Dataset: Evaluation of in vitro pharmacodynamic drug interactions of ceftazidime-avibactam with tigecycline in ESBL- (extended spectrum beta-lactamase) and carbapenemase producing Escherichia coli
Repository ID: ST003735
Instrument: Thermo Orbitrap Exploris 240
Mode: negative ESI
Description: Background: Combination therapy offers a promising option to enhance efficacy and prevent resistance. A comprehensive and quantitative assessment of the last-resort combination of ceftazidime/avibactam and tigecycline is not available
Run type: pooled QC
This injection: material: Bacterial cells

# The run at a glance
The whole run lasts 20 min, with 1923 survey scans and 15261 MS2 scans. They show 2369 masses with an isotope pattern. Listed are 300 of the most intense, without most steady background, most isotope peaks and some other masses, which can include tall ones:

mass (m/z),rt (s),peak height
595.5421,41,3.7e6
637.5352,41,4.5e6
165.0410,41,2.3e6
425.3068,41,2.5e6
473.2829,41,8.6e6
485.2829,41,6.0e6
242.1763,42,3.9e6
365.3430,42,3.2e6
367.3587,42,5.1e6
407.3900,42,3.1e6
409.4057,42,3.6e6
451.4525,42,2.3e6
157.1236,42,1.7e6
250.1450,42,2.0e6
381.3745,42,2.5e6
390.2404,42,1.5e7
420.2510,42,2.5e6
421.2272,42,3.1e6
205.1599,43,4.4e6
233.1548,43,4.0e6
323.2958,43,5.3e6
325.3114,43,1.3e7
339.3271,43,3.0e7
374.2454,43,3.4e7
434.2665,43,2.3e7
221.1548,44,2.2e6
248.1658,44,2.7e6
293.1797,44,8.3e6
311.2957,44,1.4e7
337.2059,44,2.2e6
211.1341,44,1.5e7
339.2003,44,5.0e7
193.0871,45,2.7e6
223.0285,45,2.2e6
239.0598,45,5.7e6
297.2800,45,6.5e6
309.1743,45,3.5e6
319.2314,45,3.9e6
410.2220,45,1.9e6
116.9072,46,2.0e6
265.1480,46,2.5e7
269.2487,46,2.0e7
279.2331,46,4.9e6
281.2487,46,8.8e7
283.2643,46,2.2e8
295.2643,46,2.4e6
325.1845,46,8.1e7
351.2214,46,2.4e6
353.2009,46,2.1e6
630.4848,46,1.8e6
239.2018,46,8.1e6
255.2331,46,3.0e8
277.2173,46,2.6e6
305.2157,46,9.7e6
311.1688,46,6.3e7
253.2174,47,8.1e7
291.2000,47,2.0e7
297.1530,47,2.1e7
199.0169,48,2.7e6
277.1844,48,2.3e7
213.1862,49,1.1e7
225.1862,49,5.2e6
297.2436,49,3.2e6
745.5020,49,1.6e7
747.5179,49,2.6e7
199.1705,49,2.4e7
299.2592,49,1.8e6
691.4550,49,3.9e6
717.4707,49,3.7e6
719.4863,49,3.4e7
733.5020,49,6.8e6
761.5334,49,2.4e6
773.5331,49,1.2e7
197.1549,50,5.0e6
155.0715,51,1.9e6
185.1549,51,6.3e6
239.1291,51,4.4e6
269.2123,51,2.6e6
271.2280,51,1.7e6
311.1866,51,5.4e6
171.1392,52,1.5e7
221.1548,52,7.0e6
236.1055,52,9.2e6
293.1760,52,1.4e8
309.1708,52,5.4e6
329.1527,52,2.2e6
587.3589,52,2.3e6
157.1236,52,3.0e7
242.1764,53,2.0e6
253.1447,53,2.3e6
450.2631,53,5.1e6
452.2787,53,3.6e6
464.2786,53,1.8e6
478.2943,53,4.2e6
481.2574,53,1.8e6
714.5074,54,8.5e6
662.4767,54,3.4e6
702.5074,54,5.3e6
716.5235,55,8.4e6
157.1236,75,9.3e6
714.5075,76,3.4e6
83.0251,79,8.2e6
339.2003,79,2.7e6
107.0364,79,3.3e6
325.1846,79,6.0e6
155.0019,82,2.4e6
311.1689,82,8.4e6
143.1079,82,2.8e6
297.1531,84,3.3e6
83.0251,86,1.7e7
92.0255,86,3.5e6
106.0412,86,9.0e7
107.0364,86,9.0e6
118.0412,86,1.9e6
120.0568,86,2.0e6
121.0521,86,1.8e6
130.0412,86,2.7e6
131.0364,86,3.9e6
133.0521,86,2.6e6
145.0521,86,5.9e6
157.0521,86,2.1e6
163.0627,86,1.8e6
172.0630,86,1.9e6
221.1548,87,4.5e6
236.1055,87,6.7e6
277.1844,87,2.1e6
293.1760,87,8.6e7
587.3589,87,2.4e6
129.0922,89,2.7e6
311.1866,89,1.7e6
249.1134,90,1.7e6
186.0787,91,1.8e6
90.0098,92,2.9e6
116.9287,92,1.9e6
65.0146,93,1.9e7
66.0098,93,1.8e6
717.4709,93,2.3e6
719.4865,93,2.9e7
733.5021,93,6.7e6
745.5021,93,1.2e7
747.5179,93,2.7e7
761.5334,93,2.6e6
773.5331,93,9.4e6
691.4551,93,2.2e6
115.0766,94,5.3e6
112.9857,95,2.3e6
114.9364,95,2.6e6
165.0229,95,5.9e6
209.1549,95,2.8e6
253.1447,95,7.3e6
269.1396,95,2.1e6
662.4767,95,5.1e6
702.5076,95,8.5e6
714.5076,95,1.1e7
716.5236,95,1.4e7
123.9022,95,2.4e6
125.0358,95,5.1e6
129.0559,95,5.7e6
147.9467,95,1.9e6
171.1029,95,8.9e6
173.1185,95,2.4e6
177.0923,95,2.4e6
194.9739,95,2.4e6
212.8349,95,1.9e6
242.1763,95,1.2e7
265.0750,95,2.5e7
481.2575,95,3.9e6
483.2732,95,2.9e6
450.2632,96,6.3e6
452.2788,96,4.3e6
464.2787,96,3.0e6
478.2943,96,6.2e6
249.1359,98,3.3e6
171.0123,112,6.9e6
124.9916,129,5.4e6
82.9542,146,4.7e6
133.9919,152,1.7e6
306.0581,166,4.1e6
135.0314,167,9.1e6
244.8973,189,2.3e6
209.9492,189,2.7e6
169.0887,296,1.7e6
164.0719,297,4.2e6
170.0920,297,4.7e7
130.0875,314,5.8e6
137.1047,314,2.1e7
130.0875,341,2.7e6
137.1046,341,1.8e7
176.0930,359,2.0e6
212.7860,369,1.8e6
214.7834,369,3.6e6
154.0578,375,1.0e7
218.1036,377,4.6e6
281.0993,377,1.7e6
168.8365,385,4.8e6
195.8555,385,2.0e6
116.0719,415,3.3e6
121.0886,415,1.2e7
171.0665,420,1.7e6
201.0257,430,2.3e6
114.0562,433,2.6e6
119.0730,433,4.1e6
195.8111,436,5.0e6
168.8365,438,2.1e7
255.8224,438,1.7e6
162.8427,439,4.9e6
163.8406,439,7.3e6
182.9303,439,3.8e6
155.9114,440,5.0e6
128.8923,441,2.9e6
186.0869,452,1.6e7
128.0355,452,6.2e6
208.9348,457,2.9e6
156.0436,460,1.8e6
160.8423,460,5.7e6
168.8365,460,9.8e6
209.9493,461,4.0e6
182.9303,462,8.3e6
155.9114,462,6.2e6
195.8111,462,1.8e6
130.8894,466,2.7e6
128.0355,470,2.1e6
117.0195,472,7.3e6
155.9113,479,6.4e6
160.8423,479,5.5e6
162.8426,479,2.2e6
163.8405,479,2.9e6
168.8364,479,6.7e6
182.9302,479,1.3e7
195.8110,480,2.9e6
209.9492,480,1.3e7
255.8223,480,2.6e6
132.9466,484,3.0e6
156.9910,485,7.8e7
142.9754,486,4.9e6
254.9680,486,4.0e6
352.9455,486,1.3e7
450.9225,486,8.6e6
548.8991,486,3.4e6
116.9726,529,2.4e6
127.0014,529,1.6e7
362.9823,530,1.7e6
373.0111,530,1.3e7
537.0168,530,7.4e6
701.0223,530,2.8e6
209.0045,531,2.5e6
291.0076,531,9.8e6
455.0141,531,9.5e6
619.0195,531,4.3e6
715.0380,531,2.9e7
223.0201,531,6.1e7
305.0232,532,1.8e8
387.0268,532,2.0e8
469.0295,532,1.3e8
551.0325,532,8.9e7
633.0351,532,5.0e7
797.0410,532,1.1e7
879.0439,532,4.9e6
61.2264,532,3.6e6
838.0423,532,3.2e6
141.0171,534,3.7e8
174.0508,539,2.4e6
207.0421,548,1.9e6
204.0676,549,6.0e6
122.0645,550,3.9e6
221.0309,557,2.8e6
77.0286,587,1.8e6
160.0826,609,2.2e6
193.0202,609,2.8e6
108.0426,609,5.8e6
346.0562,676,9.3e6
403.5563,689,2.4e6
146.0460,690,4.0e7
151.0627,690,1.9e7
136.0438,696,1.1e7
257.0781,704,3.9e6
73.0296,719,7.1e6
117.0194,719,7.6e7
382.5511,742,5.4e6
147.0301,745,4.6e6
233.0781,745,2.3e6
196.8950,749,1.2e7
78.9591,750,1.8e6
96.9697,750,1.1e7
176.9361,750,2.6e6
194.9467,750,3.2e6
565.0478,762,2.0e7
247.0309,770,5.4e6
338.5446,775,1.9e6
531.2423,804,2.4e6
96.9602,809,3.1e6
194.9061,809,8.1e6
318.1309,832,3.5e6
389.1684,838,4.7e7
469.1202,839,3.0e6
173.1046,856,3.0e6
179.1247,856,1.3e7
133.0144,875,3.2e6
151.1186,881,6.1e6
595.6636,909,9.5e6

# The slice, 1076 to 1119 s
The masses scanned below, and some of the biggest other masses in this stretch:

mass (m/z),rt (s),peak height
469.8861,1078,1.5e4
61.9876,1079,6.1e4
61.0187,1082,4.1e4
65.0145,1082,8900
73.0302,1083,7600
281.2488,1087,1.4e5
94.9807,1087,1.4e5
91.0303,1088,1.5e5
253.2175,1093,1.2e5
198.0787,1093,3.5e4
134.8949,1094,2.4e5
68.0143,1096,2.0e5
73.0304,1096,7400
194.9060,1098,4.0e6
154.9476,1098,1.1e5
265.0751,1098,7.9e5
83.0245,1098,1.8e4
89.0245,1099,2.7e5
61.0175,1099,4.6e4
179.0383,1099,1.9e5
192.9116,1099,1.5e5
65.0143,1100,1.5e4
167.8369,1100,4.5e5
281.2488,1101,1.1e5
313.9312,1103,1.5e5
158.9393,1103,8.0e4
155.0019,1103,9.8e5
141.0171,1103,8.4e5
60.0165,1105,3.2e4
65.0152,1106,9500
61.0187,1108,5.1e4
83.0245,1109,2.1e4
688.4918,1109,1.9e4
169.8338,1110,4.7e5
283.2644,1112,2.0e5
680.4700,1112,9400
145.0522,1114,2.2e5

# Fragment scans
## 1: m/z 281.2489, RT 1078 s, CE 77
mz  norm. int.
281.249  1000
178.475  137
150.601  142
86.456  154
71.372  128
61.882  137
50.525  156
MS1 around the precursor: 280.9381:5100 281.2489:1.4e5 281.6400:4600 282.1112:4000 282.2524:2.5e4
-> Ion formula C18H33O2-; adduct and structure open. A better scan would help confirm this.

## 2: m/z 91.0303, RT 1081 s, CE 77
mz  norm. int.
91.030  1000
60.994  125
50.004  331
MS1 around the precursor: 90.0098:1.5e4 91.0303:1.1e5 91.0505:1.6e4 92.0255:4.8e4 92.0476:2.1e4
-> Ion C5H3N2-, likely [M-H]- of C5H4N2; structure open. A better scan would help confirm this. Estimated probability 0.92.
Ranked candidates for C5H4N2 [M-H]-: Pyrrole-2-carbonitrile, N#Cc1ccc[nH]1, p=0.31 | 1H-pyrrole-3-carbonitrile, N#Cc1cc[nH]c1, p=0.05 | pent-2-enedinitrile, N#CC=CCC#N, p=0.03 | other, p=0.61
Peaks: 50.004 = C3N- (C2H3N lost) | 91.030 = C5H3N2- (precursor)

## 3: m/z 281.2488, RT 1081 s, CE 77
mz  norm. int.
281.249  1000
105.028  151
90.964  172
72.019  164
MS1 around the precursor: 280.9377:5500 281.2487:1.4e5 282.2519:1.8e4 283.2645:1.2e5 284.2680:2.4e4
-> Ion formula C18H33O2-; adduct and structure open.

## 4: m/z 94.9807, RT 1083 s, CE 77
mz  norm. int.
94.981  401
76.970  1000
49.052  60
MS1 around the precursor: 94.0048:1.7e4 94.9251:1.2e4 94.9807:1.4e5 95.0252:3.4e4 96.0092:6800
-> Ion formula CH3O3S-; adduct and structure open. A better scan would help confirm this. Estimated probability 0.97.
Ranked candidates for CH4O3S [M-H]-: Methanesulfonic acid, CS(=O)(=O)O, p=0.26 | C=S(=O)(O)O, p=0.04 | hydroperoxysulfanylmethanol, OCSOO, p=0.04 | other, p=0.66
Peaks: 76.970 = CHO2S- (H2O lost) | 94.981 = CH3O3S- (precursor)

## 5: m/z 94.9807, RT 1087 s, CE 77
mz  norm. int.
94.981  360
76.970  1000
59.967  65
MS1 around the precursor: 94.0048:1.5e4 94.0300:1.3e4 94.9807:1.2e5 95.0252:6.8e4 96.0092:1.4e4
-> Ion CH3O3S-, likely [M-H]- of CH4O3S; structure open. A better scan would help confirm this. Estimated probability 0.78.
Ranked candidates for CH4O3S [M-H]-: Methanesulfonic acid, CS(=O)(=O)O, p=0.29 | C=S(=O)(O)O, p=0.05 | hydroxymethanesulfinic acid, O=S(O)CO, p=0.03 | other, p=0.63
Peaks: 76.970 = CHO2S- (H2O lost) | 94.981 = CH3O3S- (precursor)

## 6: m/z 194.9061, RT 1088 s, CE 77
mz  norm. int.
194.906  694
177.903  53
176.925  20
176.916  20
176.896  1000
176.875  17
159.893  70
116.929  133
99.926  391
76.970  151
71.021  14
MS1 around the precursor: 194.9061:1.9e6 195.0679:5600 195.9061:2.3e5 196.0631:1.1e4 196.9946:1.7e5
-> Likely inorganic or metal-containing ion. Estimated probability 0.80.

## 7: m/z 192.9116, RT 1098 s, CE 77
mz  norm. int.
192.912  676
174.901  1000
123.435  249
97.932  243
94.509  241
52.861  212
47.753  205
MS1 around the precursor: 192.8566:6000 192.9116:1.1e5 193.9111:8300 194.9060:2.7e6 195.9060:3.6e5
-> Likely inorganic or metal-containing ion. A better scan would help confirm this. Estimated probability 0.78.

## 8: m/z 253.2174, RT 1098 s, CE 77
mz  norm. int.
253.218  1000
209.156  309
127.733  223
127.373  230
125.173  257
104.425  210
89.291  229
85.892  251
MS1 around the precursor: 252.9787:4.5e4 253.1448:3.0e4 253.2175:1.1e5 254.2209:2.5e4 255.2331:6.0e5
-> Ion formula C16H29O2-; adduct and structure open. A better scan would help confirm this. Much of the strong signal is not assigned to this ion.

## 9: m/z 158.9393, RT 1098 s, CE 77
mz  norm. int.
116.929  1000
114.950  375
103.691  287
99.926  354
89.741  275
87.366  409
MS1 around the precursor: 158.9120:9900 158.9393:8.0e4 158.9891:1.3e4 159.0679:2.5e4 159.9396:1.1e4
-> Likely metal adduct ion. Estimated probability 0.82.

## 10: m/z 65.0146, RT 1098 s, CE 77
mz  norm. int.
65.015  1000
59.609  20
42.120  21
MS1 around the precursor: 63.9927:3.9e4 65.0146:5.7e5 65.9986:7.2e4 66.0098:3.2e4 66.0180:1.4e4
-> Ion formula C3HN2-; adduct and structure open. A better scan would help confirm this.

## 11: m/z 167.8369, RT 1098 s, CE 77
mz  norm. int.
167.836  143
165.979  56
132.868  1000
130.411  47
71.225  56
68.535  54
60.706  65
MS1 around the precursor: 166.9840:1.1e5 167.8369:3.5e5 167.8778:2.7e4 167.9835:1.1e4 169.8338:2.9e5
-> Likely inorganic or metal-containing ion. A better scan would help confirm this. Estimated probability 0.78.

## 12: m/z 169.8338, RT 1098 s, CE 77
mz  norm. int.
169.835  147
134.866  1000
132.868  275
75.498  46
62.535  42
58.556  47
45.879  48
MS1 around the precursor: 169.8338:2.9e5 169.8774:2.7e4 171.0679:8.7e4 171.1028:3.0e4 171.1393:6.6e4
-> Likely inorganic or metal-containing ion. A better scan would help confirm this. Estimated probability 0.78.

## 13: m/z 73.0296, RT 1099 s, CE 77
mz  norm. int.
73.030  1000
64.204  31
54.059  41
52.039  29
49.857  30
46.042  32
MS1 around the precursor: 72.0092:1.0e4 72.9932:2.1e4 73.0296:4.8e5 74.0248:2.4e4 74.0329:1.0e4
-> Ion formula C3H5O2-; adduct and structure open.

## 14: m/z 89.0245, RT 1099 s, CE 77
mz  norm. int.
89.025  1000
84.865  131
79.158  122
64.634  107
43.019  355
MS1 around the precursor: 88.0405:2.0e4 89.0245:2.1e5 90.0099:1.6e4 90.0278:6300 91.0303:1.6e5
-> Ion formula C3H5O3-; adduct and structure open. A better scan would help confirm this.

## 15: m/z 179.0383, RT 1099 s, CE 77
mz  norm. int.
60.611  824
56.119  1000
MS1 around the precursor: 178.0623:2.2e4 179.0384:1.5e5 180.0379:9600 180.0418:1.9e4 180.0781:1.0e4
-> Tentative composition C6H11O4S-. A better scan would help confirm this. Much of the strong signal is not assigned to this ion.

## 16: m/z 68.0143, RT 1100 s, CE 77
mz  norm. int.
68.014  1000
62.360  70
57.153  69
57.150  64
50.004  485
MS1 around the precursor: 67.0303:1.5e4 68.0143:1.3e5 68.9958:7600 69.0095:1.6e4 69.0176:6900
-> Ion C3H2NO-, likely [M-H]- of C3H3NO; structure open. A better scan would help confirm this. Estimated probability 0.86.
Peaks: 50.004 = C3N- (H2O lost) | 68.014 = C3H2NO- (precursor)

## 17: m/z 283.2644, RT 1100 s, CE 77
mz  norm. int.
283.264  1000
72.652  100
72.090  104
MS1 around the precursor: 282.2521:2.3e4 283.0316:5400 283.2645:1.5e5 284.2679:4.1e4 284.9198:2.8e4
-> Ion formula C18H35O2-; adduct and structure open. A better scan would help confirm this.

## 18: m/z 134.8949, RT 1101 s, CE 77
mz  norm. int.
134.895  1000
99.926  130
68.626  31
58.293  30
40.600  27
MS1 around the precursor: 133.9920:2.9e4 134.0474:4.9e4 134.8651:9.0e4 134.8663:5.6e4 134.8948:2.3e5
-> Likely inorganic or metal-containing ion. A better scan would help confirm this. Estimated probability 0.78.

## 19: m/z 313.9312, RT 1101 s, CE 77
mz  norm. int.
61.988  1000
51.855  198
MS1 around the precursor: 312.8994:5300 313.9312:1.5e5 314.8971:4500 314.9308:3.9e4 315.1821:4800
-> Likely inorganic or metal-containing ion. A better scan would help confirm this. Estimated probability 0.78.

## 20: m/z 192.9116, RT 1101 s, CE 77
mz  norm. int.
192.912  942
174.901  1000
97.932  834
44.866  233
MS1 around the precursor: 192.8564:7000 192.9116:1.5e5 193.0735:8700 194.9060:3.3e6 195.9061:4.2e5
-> Likely inorganic or metal-containing ion. A better scan would help confirm this. Estimated probability 0.78.

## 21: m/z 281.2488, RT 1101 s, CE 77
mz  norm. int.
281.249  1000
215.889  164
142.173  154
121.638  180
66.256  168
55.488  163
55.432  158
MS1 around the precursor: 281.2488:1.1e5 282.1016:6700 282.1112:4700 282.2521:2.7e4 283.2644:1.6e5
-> Tentative composition C18H33O2-. A better scan would help confirm this.

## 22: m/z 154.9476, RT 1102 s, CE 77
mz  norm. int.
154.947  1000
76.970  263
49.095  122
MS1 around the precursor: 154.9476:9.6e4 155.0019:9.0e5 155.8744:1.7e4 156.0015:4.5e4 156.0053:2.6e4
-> Tentative composition C2H3O4S2-. A better scan would help confirm this. Estimated probability 0.76. The spectrum may be mixed.
Peaks: 76.970 = CHO2S- (CH2O2S lost) | 154.947 = C2H3O4S2- (precursor)

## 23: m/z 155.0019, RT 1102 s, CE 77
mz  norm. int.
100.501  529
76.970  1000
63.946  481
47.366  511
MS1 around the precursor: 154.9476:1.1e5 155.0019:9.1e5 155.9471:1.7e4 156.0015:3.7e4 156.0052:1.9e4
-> Tentative composition C3H7O5S-. A better scan would help confirm this.

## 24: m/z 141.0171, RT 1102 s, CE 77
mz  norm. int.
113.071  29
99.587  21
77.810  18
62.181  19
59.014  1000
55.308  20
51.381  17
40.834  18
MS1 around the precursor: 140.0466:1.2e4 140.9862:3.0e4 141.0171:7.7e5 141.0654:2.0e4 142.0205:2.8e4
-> Tentative composition C4H6NaO4-. Another ion of the same compound would help confirm this. Estimated probability 0.86.
Peaks: 59.014 = C2H3O2- (C2H3NaO2 lost)

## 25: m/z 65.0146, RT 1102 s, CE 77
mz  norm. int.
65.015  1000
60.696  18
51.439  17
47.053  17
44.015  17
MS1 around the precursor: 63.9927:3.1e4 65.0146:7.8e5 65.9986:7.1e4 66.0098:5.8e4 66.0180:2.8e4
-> Ion formula C3HN2-; adduct and structure open. A better scan would help confirm this.

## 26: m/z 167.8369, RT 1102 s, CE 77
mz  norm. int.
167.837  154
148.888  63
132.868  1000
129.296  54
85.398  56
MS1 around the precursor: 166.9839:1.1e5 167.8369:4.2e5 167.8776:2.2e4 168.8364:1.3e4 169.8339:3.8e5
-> Likely inorganic or metal-containing ion. A better scan would help confirm this. Estimated probability 0.78.

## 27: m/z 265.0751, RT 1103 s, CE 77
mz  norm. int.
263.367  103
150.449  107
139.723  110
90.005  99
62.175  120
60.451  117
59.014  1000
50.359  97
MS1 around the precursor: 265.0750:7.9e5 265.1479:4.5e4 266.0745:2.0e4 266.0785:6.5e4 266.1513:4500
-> Ion formula C10H17O6S-; adduct and structure open. A better scan would help confirm this. Estimated probability 0.95.
Peaks: 59.014 = C2H3O2-

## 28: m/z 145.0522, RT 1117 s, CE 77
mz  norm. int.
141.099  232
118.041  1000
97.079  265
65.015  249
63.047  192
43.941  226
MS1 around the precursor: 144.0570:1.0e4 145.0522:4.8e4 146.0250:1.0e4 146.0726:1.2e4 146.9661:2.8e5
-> Ion C7H5N4-, likely [M-H]- of C7H6N4; structure open. Estimated probability 0.95.
Ranked candidates for C7H6N4 [M-H]-: 4,7-dihydropyrazolo[1,5-a]pyrimidine-6-carbonitrile, N#CC1=CNc2ccnn2C1, p=0.12 | 3H-pyrido[3,2-e][1,2,4]triazepine, C1=NNC=Nc2cccnc21, p=0.04 | 2-(1H-pyrazol-5-yl)pyrazine, c1cnc(-c2ccn[nH]2)cn1, p=0.03 | other, p=0.81
Peaks: 65.015 = C3HN2- (C4H4N2 lost) | 118.041 = C6H4N3- (HCN lost)

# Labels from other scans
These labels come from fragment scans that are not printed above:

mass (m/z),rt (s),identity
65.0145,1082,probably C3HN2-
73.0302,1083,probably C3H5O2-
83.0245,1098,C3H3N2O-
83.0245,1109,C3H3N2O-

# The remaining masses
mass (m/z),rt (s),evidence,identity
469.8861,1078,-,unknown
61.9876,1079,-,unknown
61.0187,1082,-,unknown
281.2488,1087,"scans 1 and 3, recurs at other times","probably C18H33O2- (perhaps background, or a peak's tail)"
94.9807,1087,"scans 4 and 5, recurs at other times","probably CH4O3S [M-H]- (perhaps background, or a peak's tail)"
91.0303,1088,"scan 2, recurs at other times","probably C5H4N2 [M-H]- (perhaps background, or a peak's tail)"
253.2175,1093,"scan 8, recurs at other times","probably C16H29O2- (the spectrum may be mixed) (perhaps background, or a peak's tail)"
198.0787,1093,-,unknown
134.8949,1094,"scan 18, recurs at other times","probably an inorganic or metal-containing ion (perhaps background, or a peak's tail)"
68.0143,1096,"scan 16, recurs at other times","probably C3H3NO [M-H]- (perhaps background, or a peak's tail)"
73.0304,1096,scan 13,probably C3H5O2-
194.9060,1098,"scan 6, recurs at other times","probably an inorganic or metal-containing ion (perhaps background, or a peak's tail)"
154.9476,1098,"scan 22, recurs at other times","tentatively C2H3O4S2- (the spectrum may be mixed) (perhaps background, or a peak's tail)"
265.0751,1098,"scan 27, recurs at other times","probably C10H17O6S- (perhaps background, or a peak's tail)"
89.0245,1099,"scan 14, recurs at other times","probably C3H5O3- (perhaps background, or a peak's tail)"
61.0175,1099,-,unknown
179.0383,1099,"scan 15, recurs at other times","tentatively C6H11O4S- (the spectrum may be mixed) (perhaps background, or a peak's tail)"
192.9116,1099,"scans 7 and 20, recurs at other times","probably an inorganic or metal-containing ion (perhaps background, or a peak's tail)"
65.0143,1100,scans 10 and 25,probably C3HN2-
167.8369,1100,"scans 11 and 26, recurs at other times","probably an inorganic or metal-containing ion (perhaps background, or a peak's tail)"
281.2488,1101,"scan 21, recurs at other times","tentatively C18H33O2- (perhaps background, or a peak's tail)"
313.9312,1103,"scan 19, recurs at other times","probably an inorganic or metal-containing ion (perhaps background, or a peak's tail)"
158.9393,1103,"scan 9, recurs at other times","probably a metal adduct ion (perhaps background, or a peak's tail)"
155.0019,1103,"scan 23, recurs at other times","tentatively C3H7O5S- (perhaps background, or a peak's tail)"
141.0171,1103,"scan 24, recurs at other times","tentatively C4H6NaO4- (perhaps background, or a peak's tail)"
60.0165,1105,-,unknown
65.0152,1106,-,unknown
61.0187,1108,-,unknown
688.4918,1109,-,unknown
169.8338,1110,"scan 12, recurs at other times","probably an inorganic or metal-containing ion (perhaps background, or a peak's tail)"
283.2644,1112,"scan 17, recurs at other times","probably C18H35O2- (perhaps background, or a peak's tail)"
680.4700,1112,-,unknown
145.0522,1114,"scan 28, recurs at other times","probably C7H6N4 [M-H]- (perhaps background, or a peak's tail)"